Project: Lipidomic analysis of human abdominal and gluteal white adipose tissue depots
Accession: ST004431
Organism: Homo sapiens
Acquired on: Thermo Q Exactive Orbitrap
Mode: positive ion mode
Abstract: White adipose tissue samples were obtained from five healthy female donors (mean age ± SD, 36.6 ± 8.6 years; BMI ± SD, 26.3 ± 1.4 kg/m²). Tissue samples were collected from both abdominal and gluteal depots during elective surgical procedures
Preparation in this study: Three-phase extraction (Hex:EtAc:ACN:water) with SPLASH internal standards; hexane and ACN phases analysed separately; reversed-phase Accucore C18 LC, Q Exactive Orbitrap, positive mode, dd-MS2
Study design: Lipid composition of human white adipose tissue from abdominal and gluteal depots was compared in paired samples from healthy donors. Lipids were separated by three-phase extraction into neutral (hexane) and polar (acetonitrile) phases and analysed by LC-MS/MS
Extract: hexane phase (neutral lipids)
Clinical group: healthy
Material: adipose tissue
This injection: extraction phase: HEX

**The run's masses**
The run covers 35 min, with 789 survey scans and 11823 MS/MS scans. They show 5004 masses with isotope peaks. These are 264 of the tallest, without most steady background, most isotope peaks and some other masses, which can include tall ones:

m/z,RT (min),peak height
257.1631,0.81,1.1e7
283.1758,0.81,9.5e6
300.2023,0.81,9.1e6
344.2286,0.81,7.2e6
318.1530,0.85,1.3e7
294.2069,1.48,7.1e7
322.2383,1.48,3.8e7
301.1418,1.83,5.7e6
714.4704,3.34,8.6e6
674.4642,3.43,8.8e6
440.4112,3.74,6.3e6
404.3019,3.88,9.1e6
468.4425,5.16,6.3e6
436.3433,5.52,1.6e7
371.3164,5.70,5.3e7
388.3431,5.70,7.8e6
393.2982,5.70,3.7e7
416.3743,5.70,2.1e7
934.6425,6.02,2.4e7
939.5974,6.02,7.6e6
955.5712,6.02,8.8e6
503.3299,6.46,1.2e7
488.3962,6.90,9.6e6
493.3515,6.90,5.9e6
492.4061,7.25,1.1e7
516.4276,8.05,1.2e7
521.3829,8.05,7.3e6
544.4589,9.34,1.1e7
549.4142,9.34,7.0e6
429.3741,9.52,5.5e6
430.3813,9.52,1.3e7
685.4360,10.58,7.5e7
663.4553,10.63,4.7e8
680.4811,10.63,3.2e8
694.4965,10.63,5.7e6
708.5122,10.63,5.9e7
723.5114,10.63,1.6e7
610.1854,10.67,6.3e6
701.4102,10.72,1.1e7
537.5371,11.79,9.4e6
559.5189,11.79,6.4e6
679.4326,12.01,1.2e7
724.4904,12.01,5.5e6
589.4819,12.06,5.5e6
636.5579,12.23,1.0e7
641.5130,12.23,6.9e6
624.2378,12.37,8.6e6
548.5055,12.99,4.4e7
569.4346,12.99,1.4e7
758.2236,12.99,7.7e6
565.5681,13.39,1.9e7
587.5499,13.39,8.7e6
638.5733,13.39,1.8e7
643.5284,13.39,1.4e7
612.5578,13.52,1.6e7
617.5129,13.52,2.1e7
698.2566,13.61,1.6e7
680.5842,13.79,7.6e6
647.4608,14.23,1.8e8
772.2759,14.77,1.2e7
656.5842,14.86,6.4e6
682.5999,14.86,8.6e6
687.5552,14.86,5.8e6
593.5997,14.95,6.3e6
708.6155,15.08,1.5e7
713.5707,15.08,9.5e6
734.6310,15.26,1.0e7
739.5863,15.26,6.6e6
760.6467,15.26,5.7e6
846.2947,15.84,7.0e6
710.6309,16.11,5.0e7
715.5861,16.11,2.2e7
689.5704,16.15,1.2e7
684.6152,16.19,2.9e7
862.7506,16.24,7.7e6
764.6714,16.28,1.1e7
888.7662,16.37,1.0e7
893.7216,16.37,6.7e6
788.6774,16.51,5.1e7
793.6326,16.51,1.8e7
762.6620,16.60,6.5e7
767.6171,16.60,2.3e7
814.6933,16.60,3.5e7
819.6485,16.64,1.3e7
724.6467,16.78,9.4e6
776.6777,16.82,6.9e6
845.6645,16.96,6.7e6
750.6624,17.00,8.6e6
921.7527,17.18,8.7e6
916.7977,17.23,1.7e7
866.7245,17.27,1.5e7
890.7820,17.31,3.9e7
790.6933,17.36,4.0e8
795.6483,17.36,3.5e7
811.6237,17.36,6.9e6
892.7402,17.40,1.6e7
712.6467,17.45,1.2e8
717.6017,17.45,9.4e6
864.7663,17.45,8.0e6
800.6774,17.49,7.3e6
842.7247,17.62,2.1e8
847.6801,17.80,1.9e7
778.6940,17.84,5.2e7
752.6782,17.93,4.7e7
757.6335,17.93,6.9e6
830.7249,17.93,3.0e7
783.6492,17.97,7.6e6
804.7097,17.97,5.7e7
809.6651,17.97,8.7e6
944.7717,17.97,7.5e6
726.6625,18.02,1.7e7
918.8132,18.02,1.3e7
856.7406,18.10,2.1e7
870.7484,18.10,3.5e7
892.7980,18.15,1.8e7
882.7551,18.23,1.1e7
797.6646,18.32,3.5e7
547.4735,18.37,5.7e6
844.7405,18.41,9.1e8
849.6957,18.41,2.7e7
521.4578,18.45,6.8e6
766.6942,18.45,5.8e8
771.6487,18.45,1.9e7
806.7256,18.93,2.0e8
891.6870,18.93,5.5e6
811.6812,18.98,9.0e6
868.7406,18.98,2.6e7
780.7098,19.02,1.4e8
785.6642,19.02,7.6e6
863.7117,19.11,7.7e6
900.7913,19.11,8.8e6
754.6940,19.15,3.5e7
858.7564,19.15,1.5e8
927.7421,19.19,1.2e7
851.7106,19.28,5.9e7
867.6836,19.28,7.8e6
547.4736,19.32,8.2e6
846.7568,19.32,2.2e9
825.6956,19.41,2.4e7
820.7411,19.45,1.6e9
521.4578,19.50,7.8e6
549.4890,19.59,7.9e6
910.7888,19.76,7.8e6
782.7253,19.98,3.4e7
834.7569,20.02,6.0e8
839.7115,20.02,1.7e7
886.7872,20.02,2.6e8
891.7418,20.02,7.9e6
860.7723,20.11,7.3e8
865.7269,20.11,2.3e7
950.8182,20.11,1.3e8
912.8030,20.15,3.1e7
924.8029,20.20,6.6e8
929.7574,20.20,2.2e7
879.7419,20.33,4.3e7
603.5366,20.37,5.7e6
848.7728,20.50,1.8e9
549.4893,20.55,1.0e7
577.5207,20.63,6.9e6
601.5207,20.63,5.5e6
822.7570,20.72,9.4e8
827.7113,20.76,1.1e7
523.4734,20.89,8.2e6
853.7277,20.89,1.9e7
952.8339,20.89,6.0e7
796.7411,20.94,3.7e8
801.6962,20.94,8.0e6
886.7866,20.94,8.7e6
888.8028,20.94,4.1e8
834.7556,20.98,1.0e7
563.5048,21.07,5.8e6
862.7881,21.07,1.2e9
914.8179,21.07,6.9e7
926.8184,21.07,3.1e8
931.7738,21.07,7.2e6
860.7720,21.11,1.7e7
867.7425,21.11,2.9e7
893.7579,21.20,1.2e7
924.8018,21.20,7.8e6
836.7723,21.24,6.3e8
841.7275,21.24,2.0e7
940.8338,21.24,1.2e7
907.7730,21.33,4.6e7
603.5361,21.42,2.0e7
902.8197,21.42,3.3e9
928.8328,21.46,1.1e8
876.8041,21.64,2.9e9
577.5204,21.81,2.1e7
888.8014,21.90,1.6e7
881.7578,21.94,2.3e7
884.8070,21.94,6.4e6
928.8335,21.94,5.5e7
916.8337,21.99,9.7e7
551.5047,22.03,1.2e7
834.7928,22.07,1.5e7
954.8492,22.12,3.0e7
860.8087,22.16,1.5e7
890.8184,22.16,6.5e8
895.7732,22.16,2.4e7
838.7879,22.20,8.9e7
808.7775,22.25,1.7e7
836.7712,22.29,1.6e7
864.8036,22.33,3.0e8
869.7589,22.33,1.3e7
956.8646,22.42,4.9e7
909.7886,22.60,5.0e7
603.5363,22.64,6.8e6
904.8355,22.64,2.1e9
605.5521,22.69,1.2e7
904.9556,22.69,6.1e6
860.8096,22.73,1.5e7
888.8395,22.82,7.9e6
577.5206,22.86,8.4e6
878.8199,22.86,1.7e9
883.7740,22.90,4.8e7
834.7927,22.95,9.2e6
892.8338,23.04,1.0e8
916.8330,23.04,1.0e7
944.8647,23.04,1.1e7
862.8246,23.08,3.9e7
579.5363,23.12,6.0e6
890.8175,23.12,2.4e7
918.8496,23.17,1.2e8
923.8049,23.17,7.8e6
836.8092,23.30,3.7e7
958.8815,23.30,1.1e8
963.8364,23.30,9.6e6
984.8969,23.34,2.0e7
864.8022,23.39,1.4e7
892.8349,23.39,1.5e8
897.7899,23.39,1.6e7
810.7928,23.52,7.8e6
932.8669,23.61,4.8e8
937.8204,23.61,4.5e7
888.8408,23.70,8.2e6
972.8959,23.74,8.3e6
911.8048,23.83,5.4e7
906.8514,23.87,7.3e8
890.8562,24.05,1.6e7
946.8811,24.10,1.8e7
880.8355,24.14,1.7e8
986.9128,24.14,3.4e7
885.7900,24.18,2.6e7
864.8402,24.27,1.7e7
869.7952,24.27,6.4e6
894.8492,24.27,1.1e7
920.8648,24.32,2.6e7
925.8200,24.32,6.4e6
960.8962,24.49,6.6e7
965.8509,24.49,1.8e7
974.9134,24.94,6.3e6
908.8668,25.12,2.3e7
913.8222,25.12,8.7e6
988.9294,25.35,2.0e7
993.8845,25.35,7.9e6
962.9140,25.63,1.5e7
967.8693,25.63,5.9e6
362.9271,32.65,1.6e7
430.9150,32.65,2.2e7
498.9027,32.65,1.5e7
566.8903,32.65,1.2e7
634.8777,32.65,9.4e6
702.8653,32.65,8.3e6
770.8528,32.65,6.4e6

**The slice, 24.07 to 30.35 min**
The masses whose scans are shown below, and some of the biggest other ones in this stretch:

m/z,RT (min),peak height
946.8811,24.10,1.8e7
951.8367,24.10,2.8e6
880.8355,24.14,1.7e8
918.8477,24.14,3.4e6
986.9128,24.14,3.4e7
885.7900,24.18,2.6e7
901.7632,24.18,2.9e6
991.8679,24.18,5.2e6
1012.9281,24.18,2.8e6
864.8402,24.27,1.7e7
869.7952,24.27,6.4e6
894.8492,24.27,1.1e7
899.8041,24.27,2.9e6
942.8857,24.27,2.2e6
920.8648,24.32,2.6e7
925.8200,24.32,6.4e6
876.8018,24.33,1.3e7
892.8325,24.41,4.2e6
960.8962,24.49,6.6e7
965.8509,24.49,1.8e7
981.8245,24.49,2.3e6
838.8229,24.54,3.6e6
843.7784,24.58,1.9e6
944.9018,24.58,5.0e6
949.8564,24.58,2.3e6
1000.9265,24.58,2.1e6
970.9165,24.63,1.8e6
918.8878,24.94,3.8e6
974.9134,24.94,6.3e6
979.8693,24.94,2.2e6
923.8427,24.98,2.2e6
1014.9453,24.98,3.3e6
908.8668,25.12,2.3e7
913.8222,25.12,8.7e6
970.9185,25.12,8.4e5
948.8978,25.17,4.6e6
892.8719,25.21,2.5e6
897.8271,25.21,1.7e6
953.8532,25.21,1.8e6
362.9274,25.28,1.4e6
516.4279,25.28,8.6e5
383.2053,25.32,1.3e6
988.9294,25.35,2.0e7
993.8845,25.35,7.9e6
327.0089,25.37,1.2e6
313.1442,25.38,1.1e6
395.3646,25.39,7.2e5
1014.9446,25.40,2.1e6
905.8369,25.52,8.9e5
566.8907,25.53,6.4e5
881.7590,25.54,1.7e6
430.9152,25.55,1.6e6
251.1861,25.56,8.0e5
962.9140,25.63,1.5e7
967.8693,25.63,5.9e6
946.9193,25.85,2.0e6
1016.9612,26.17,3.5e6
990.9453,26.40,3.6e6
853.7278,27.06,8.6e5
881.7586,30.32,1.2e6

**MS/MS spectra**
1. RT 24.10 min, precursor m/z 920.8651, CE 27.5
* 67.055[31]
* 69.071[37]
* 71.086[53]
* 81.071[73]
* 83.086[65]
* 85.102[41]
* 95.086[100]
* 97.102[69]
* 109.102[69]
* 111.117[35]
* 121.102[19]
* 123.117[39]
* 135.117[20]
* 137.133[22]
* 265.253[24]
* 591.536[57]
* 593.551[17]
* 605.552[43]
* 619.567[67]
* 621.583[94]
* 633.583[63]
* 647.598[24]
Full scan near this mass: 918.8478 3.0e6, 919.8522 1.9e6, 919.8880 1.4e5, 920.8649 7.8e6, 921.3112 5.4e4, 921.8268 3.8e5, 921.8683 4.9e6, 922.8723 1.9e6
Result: triacylglycerol; TG 55:1; C58H110O6; [M+NH4]+.
Peak assignments:
633.583 = C41H77O4+
605.552 = C39H73O4+
591.536 = C38H71O4+
265.253 = C18H33O+
111.117 = C8H15+
109.102 = C8H13+
97.102 = C7H13+
95.086 = C7H11+
85.102 = C6H13+
83.086 = C6H11+
81.071 = C6H9+
71.086 = C5H11+
69.071 = C5H9+
67.055 = C5H7+

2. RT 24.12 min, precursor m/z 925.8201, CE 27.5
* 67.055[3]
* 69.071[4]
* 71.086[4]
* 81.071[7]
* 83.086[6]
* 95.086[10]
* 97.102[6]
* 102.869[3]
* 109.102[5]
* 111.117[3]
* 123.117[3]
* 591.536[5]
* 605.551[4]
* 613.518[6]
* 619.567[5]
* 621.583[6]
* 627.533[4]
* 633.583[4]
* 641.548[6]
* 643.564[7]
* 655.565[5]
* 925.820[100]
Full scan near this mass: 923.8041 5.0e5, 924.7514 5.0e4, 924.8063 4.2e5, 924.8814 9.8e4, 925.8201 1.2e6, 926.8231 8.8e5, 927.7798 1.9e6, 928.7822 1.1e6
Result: Comes out with scan 1, and together they fit one molecule, C58H110O6, as [M+NH4]+ there and [M+Na]+ here. The ion is then C58H110NaO6+.
Peak assignments:
925.820 = C58H110NaO6+ (precursor)
621.583 = C38H78NaO4+
613.518 = C38H70NaO4+
605.551 = C37H74NaO4+
111.117 = C8H15+
109.102 = C8H13+
97.102 = C7H13+
95.086 = C7H11+
83.086 = C6H11+
81.071 = C6H9+
71.086 = C5H11+
69.071 = C5H9+
67.055 = C5H7+

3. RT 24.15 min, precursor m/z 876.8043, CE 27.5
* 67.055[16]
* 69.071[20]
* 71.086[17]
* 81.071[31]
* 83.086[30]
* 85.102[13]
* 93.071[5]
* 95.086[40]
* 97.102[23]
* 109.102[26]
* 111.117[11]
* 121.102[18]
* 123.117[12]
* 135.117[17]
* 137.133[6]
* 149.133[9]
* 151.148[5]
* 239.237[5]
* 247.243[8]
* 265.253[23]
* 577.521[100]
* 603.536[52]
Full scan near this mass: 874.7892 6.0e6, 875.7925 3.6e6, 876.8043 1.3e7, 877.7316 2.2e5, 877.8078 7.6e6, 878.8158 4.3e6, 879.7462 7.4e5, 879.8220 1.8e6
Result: [M+NH4]+ of TG 52:2, C55H102O6 (rule-based lipid annotation).
Peak assignments:
603.536 = C39H71O4+
577.521 = C37H69O4+
265.253 = C18H33O+
247.243 = C18H31+
239.237 = C16H31O+
151.148 = C11H19+
111.117 = C8H15+
109.102 = C8H13+
97.102 = C7H13+
95.086 = C7H11+
93.071 = C7H9+
85.102 = C6H13+
83.086 = C6H11+
81.071 = C6H9+
71.086 = C5H11+
69.071 = C5H9+
67.055 = C5H7+

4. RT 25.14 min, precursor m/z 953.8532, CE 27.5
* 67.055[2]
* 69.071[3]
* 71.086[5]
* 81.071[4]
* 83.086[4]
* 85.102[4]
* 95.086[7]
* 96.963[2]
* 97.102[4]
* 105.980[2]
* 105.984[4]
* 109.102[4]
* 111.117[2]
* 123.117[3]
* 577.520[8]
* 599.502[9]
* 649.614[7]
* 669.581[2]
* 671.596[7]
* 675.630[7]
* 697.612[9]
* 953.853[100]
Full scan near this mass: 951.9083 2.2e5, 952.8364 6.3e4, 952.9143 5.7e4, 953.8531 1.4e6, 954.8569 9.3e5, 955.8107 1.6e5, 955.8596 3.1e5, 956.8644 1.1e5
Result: Best ion formula, uncertain: C60H114NaO6+.
Peak assignments:
953.853 = C60H114NaO6+ (precursor)
697.612 = C44H82NaO4+
671.596 = C42H80NaO4+
669.581 = C42H78NaO4+
649.614 = C40H82NaO4+
599.502 = C37H68NaO4+
111.117 = C8H15+
109.102 = C8H13+
97.102 = C7H13+
95.086 = C7H11+
85.102 = C6H13+
83.086 = C6H11+
81.071 = C6H9+
71.086 = C5H11+
69.071 = C5H9+
67.055 = C5H7+

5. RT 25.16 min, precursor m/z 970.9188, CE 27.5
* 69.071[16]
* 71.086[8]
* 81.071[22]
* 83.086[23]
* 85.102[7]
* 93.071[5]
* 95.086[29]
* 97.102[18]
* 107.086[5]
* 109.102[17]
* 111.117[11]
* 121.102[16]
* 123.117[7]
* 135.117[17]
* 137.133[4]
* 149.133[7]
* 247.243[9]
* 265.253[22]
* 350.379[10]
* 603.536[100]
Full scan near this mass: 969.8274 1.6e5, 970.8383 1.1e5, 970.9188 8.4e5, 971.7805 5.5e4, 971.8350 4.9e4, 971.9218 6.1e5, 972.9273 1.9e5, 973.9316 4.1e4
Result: Ion formula C63H120NO5+; adduct and structure open. This ion alone may not settle the call. (p = 0.94).
Peak assignments:
603.536 = C39H71O4+
350.379 = C24H48N+
265.253 = C18H33O+
247.243 = C18H31+
111.117 = C8H15+
109.102 = C8H13+
107.086 = C8H11+
97.102 = C7H13+
95.086 = C7H11+
93.071 = C7H9+
85.102 = C6H13+
83.086 = C6H11+
81.071 = C6H9+
71.086 = C5H11+
69.071 = C5H9+

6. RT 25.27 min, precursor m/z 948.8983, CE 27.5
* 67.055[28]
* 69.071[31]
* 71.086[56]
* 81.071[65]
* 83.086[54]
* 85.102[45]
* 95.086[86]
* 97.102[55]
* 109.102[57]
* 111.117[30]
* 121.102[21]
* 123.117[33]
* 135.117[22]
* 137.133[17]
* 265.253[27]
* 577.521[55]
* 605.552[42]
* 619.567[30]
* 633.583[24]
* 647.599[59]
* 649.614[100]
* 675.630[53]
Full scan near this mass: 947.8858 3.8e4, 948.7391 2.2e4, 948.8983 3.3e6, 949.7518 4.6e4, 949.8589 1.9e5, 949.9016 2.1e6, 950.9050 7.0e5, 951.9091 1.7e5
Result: Lipid: TG 57:1 (C60H114O6, [M+NH4]+).
Peak assignments:
675.630 = C44H83O4+
649.614 = C42H81O4+
647.599 = C42H79O4+
633.583 = C41H77O4+
619.567 = C40H75O4+
605.552 = C39H73O4+
577.521 = C37H69O4+
265.253 = C18H33O+
111.117 = C8H15+
109.102 = C8H13+
97.102 = C7H13+
95.086 = C7H11+
85.102 = C6H13+
83.086 = C6H11+
81.071 = C6H9+
71.086 = C5H11+
69.071 = C5H9+
67.055 = C5H7+

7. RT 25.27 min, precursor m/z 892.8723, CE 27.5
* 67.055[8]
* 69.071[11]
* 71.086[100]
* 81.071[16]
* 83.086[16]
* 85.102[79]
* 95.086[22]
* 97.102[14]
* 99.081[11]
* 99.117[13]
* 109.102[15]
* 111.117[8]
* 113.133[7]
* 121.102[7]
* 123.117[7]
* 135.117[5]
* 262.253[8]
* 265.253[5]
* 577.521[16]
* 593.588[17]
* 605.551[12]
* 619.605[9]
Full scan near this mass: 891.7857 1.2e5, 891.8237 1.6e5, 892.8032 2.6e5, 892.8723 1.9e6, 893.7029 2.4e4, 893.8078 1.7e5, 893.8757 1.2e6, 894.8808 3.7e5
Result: Best ion formula, uncertain: C57H114NO5+.
Peak assignments:
619.605 = C41H79O3+
593.588 = C39H77O3+
265.253 = C18H33O+
262.253 = C18H32N+
113.133 = C8H17+
111.117 = C8H15+
109.102 = C8H13+
99.117 = C7H15+
99.081 = C6H11O+
97.102 = C7H13+
95.086 = C7H11+
85.102 = C6H13+
83.086 = C6H11+
81.071 = C6H9+
71.086 = C5H11+
69.071 = C5H9+
67.055 = C5H7+

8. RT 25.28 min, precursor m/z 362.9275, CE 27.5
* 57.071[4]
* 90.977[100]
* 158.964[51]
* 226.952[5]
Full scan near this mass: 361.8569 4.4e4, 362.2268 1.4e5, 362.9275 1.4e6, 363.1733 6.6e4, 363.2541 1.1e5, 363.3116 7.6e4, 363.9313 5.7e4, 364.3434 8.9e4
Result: Likely salt cluster ion. (p = 0.94)

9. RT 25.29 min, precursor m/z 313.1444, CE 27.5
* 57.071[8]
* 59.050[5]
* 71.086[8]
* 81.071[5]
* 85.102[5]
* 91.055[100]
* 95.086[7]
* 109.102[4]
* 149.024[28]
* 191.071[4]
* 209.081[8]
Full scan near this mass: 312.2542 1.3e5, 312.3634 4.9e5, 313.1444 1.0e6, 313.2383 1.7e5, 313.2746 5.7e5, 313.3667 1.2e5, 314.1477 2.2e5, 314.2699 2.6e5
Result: [M+H]+ of C19H20O4; probably Benzyl butyl phthalate, CCCCOC(=O)c1ccccc1C(=O)OCc1ccccc1 or a near isomer. (p = 0.90) Likely class: Benzene and substituted derivatives. The spectrum may be mixed.
Peak assignments:
209.081 = C11H13O4+
191.071 = C11H11O3+
149.024 = C8H5O3+
109.102 = C8H13+
95.086 = C7H11+
91.055 = C7H7+
85.102 = C6H13+
81.071 = C6H9+
71.086 = C5H11+
59.050 = C3H7O+
57.071 = C4H9+

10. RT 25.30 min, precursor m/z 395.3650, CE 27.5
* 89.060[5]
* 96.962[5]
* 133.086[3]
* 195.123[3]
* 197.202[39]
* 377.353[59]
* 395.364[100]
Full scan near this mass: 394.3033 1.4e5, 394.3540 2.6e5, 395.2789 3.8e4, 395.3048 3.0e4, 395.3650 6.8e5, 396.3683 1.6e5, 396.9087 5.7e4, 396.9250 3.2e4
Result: Best ion formula, uncertain: C24H47N2O2+. (p = 0.78).
Peak assignments:
395.364 = C24H47N2O2+ (precursor)
377.353 = C24H45N2O+ loss of H2O
197.202 = C12H25N2+
Structure candidates for C24H46N2O2 [M+H]+, most likely first:
1,14-diazacyclohexacosane-2,15-dione, O=C1CCCCCCCCCCCNC(=O)CCCCCCCCCCCN1 35%
something else 65%

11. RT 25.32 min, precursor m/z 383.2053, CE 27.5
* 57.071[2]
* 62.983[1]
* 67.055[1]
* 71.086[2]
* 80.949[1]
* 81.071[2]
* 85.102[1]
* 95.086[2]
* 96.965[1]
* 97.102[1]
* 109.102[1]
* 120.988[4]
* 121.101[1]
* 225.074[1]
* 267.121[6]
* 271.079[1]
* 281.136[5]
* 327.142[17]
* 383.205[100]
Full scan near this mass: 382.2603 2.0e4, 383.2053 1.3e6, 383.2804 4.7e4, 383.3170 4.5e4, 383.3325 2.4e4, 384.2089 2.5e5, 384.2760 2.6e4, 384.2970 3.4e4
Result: [M+Na]+ of C18H32O7, probably Tributyl citrate, CCCCOC(=O)CC(O)(CC(=O)OCCCC)C(=O)OCCCC. (p = 0.86). Likely class: Carboxylic acids and derivatives.
Peak assignments:
383.205 = C18H32NaO7+ (precursor)
327.142 = C14H24NaO7+ loss of C4H8
271.079 = C10H16NaO7+
267.121 = C12H20NaO5+
225.074 = C9H14NaO5+
109.102 = C8H13+
97.102 = C7H13+
95.086 = C7H11+
85.102 = C6H13+
81.071 = C6H9+
71.086 = C5H11+
67.055 = C5H7+
57.071 = C4H9+ from *CCCC
Structure candidates for C18H32O7 [M+Na]+, most likely first:
Tributyl citrate, CCCCOC(=O)CC(O)(CC(=O)OCCCC)C(=O)OCCCC 86%
tris(2-methylpropyl) 2-hydroxypropane-1,2,3-tricarboxylate, CC(C)COC(=O)CC(O)(CC(=O)OCC(C)C)C(=O)OCC(C)C 6%
something else 8%

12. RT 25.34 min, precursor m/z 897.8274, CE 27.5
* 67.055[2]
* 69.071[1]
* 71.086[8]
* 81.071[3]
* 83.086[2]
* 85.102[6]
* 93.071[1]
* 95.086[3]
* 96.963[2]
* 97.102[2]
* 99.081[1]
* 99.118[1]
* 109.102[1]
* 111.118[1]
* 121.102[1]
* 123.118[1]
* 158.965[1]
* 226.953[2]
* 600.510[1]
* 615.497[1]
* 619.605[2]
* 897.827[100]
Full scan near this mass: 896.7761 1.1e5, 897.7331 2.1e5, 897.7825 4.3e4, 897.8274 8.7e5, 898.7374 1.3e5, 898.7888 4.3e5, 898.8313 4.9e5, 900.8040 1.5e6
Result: Best ion formula, uncertain: C57H110NaO5+.
Peak assignments:
897.827 = C57H110NaO5+ (precursor)
111.118 = C8H15+
109.102 = C8H13+
99.118 = C7H15+
99.081 = C6H11O+
97.102 = C7H13+
95.086 = C7H11+
93.071 = C7H9+
85.102 = C6H13+
83.086 = C6H11+
81.071 = C6H9+
71.086 = C5H11+
69.071 = C5H9+
67.055 = C5H7+

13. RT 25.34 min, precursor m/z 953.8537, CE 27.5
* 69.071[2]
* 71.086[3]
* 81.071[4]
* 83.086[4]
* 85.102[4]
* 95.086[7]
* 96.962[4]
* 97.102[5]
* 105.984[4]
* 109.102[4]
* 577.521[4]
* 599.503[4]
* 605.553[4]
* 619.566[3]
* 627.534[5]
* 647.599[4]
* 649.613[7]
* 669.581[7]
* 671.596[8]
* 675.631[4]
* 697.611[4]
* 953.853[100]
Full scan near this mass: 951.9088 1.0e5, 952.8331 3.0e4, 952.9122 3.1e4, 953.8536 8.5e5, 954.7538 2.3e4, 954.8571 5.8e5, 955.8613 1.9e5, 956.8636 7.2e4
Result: Appears at about the same time as scan 6, and the two masses fit one molecule, C60H114O6, as [M+NH4]+ there and [M+Na]+ here. The ion is then C60H114NaO6+.
Peak assignments:
953.853 = C60H114NaO6+ (precursor)
671.596 = C42H80NaO4+
649.613 = C40H82NaO4+
627.534 = C39H72NaO4+
619.566 = C38H76NaO4+
599.503 = C37H68NaO4+
109.102 = C8H13+
97.102 = C7H13+
95.086 = C7H11+
85.102 = C6H13+
83.086 = C6H11+
81.071 = C6H9+
71.086 = C5H11+
69.071 = C5H9+

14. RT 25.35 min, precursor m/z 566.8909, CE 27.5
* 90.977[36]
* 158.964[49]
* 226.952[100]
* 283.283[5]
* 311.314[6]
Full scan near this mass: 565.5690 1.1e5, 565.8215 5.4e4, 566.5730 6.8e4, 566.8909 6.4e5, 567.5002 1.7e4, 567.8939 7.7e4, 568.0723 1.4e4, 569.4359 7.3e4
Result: Likely salt cluster ion. (p = 0.82)

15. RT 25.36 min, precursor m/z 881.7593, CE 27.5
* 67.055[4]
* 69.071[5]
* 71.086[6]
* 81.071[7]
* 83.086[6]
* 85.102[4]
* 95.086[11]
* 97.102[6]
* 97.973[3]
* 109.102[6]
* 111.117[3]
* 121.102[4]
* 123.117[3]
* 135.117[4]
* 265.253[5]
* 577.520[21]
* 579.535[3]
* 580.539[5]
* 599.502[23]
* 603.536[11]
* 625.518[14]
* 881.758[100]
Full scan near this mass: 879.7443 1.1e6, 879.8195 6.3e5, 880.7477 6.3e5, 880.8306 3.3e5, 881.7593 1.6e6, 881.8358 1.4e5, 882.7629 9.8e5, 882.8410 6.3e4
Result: Ion formula C55H102NaO6+; adduct and structure open. (p = 0.98). Likely class: Glycerolipids.
Peak assignments:
881.758 = C55H102NaO6+ (precursor)
579.535 = C35H72NaO4+
265.253 = C18H33O+
111.117 = C8H15+
109.102 = C8H13+
97.102 = C7H13+
95.086 = C7H11+
85.102 = C6H13+
83.086 = C6H11+
81.071 = C6H9+
71.086 = C5H11+
69.071 = C5H9+
67.055 = C5H7+

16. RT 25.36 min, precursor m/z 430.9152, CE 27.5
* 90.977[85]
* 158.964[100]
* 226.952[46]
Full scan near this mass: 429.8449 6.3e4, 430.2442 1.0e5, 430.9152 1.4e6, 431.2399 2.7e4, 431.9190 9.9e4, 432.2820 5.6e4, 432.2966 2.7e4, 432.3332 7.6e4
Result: Likely salt cluster ion. (p = 0.84)

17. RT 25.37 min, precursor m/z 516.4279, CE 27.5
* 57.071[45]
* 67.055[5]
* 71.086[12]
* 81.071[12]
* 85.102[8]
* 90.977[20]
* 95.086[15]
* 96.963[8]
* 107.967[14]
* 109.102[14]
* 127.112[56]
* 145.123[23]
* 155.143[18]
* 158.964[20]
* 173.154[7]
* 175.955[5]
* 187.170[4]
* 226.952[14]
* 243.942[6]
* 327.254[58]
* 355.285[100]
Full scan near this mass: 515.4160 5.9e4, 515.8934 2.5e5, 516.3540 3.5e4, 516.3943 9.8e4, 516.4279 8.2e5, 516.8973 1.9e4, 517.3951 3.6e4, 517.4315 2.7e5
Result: Ion formula C29H58NO6+; adduct and structure open. (p = 1.00). Likely class: Glycerolipids.
Peak assignments:
327.254 = C19H35O4+
187.170 = C11H23O2+
173.154 = C10H21O2+
155.143 = C10H19O+
145.123 = C8H17O2+
127.112 = C8H15O+
109.102 = C8H13+
95.086 = C7H11+
85.102 = C6H13+
81.071 = C6H9+
71.086 = C5H11+
67.055 = C5H7+
57.071 = C4H9+

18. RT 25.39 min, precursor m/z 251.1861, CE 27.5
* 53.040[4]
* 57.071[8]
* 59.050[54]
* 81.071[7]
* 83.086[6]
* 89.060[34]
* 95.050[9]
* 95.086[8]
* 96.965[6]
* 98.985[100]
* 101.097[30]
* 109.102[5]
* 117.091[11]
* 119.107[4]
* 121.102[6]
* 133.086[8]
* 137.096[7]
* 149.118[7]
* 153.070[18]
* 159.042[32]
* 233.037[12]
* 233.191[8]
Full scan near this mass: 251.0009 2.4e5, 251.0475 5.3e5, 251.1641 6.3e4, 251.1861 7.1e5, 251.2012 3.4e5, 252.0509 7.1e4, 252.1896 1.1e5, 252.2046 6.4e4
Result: Likely formula C12H26O5 ([M+H]+, ion C12H27O5+). The spectrum may be mixed.

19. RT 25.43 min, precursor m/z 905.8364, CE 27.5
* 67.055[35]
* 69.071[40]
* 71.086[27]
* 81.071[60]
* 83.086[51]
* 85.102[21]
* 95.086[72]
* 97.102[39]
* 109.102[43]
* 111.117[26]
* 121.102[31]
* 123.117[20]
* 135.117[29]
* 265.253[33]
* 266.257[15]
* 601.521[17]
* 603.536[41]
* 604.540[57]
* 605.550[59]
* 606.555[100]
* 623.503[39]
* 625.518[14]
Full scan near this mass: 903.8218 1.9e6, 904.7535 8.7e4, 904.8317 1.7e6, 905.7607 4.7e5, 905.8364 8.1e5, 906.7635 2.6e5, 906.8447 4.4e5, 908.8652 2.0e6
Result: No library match. No confident formula. By mass alone: 111.117 C8H15+, 109.102 C8H13+, 97.102 C7H13+, 95.086 C7H11+, 85.102 C6H13+, 83.086 C6H11+, 81.071 C6H9+, 71.086 C5H11+, 69.071 C5H9+, 67.055 C5H7+.

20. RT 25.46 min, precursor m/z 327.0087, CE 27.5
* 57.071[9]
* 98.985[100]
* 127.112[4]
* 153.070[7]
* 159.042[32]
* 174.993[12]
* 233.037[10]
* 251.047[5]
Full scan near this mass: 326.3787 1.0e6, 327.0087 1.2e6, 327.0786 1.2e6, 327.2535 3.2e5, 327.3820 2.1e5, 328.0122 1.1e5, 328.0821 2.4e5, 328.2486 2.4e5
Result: Best ion formula, uncertain: C9H19Cl3O4P+. The spectrum may be mixed.

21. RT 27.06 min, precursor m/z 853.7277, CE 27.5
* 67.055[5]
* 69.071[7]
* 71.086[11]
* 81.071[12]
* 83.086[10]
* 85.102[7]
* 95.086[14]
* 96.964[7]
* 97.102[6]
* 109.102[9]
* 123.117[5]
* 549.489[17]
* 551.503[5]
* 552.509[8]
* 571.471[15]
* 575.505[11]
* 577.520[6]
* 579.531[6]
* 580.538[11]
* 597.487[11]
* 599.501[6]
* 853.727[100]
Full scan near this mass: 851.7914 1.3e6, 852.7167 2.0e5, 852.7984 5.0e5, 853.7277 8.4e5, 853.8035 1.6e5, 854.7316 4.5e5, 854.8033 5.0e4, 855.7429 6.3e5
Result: Likely formula C53H98O6 ([M+Na]+, ion C53H98NaO6+). (p = 0.89). Likely class: Glycerolipids. A better scan would help confirm this.
Peak assignments:
853.727 = C53H98NaO6+ (precursor)
597.487 = C37H66NaO4+
577.520 = C35H70NaO4+
551.503 = C33H68NaO4+
109.102 = C8H13+
97.102 = C7H13+
95.086 = C7H11+
85.102 = C6H13+
83.086 = C6H11+
81.071 = C6H9+
71.086 = C5H11+
69.071 = C5H9+
67.055 = C5H7+

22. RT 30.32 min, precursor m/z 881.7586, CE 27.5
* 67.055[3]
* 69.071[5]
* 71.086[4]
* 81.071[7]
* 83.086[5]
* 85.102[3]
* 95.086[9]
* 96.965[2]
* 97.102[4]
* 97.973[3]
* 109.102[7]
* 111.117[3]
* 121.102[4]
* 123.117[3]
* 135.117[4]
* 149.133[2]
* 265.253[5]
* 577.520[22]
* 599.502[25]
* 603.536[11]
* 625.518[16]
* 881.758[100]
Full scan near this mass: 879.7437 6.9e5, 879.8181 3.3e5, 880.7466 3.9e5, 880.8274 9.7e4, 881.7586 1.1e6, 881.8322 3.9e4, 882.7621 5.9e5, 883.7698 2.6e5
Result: Likely formula C55H102O6 ([M+Na]+, ion C55H102NaO6+). (p = 0.91). Likely class: Glycerolipids.
Peak assignments:
881.758 = C55H102NaO6+ (precursor)
625.518 = C39H70NaO4+
599.502 = C37H68NaO4+
111.117 = C8H15+
109.102 = C8H13+
97.102 = C7H13+
95.086 = C7H11+
85.102 = C6H13+
83.086 = C6H11+
81.071 = C6H9+
71.086 = C5H11+
69.071 = C5H9+
67.055 = C5H7+

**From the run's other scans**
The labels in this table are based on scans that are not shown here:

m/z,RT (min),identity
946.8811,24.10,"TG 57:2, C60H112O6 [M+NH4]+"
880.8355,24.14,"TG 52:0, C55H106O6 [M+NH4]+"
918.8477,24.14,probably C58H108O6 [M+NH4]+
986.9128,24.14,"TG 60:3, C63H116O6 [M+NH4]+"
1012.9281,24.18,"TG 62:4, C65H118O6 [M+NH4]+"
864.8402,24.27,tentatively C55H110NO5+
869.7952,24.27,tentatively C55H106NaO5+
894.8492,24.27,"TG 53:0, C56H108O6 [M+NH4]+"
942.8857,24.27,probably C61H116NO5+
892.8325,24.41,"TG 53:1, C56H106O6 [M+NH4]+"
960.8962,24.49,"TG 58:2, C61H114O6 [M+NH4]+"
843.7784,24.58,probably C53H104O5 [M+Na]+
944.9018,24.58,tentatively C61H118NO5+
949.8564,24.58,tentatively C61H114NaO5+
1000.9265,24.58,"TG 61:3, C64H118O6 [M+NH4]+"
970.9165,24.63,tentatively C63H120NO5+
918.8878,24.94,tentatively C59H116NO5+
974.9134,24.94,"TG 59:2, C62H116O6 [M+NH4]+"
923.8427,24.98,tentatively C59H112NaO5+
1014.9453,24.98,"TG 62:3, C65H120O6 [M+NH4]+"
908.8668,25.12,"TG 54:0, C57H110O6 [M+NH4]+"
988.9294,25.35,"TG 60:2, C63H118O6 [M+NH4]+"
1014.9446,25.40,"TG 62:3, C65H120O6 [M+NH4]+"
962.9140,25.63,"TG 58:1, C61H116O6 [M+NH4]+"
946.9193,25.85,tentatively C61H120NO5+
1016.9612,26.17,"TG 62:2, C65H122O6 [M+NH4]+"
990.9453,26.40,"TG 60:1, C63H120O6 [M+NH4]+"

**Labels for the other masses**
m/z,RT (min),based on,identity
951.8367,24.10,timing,probably [M+Na]+ of the molecule that gives 946.8811 (TG 57:2)
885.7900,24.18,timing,probably [M+Na]+ of the molecule that gives 880.8355 (TG 52:0)
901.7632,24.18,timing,probably [M+K]+ of the molecule that gives 880.8355 (TG 52:0)
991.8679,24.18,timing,probably [M+Na]+ of the molecule that gives 986.9128 (TG 60:3)
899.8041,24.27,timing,probably [M+Na]+ of the molecule that gives 894.8492 (TG 53:0)
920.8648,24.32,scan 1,"TG 55:1, C58H110O6 [M+NH4]+"
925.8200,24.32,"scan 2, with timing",probably [M+Na]+ of the molecule that gives 920.8648 (TG 55:1)
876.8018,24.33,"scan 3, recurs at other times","TG 52:2, C55H102O6 [M+NH4]+ (perhaps background, or a peak's tail)"
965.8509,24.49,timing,probably [M+Na]+ of the molecule that gives 960.8962 (TG 58:2)
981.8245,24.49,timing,probably [M+K]+ of the molecule that gives 960.8962 (TG 58:2)
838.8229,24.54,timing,probably [M+NH4]+ of the molecule that gives 843.7784 (C53H104O5)
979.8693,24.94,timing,probably [M+Na]+ of the molecule that gives 974.9134 (TG 59:2)
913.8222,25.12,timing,probably [M+Na]+ of the molecule that gives 908.8668 (TG 54:0)
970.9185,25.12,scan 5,probably C63H120NO5+
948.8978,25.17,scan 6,"TG 57:1, C60H114O6 [M+NH4]+"
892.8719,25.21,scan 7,tentatively C57H114NO5+
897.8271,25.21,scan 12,tentatively C57H110NaO5+
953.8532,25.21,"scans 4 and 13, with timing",probably [M+Na]+ of the molecule that gives 948.8978 (TG 57:1)
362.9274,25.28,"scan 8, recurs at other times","probably a salt cluster ion (perhaps background, or a peak's tail)"
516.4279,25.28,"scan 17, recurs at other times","C29H58NO6+ (perhaps background, or a peak's tail)"
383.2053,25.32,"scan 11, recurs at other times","likely Tributyl citrate, C18H32O7 [M+Na]+, usually a lab contaminant (perhaps background, or a peak's tail)"
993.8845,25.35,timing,probably [M+Na]+ of the molecule that gives 988.9294 (TG 60:2)
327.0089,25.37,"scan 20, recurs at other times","tentatively C9H19Cl3O4P+ (the spectrum may be mixed) (perhaps background, or a peak's tail)"
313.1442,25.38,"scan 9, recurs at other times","likely Benzyl butyl phthalate or an isomer, C19H20O4 [M+H]+ (the spectrum may be mixed), usually a lab contaminant (perhaps background, or a peak's tail)"
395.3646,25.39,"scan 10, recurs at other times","tentatively C24H47N2O2+ (perhaps background, or a peak's tail)"
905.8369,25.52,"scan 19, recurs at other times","unknown (perhaps background, or a peak's tail)"
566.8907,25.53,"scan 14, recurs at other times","probably a salt cluster ion (perhaps background, or a peak's tail)"
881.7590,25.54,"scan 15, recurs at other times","C55H102NaO6+ (perhaps background, or a peak's tail)"
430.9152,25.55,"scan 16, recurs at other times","probably a salt cluster ion (perhaps background, or a peak's tail)"
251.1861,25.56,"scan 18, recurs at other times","probably C12H26O5 [M+H]+ (the spectrum may be mixed) (perhaps background, or a peak's tail)"
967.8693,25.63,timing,probably [M+Na]+ of the molecule that gives 962.9140 (TG 58:1)
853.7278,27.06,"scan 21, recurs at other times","probably C53H98O6 [M+Na]+ (perhaps background, or a peak's tail)"
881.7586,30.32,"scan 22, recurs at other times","probably C55H102O6 [M+Na]+ (perhaps background, or a peak's tail)"

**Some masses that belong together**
- At 24.10 min, 2 masses probably come from one molecule, TG 57:2 (C60H112O6): 946.8811 [M+NH4]+ and 951.8367 [M+Na]+.
- At 24.14 min, 3 masses probably come from one molecule, TG 52:0 (C55H106O6): 880.8355 [M+NH4]+, 885.7900 [M+Na]+ and 901.7632 [M+K]+.
- At 24.14 min, 2 masses probably come from one molecule, TG 60:3 (C63H116O6): 986.9128 [M+NH4]+ and 991.8679 [M+Na]+.
- At 24.27 min, 2 masses probably come from one molecule, TG 53:0 (C56H108O6): 894.8492 [M+NH4]+ and 899.8041 [M+Na]+.
- At 24.32 min, 2 masses probably come from one molecule, TG 55:1 (C58H110O6): 920.8648 [M+NH4]+ and 925.8200 [M+Na]+.
- At 24.49 min, 3 masses probably come from one molecule, TG 58:2 (C61H114O6): 960.8962 [M+NH4]+, 965.8509 [M+Na]+ and 981.8245 [M+K]+.
- At 24.58 min, 2 masses probably come from one molecule, C53H104O5: 843.7784 [M+Na]+ and 838.8229 [M+NH4]+.
- At 24.94 min, 2 masses probably come from one molecule, TG 59:2 (C62H116O6): 974.9134 [M+NH4]+ and 979.8693 [M+Na]+.
- At 25.12 min, 2 masses probably come from one molecule, TG 54:0 (C57H110O6): 908.8668 [M+NH4]+ and 913.8222 [M+Na]+.
- At 25.17 min, 2 masses probably come from one molecule, TG 57:1 (C60H114O6): 948.8978 [M+NH4]+ and 953.8532 [M+Na]+.
- At 25.35 min, 2 masses probably come from one molecule, TG 60:2 (C63H118O6): 988.9294 [M+NH4]+ and 993.8845 [M+Na]+.
- At 25.63 min, 2 masses probably come from one molecule, TG 58:1 (C61H116O6): 962.9140 [M+NH4]+ and 967.8693 [M+Na]+.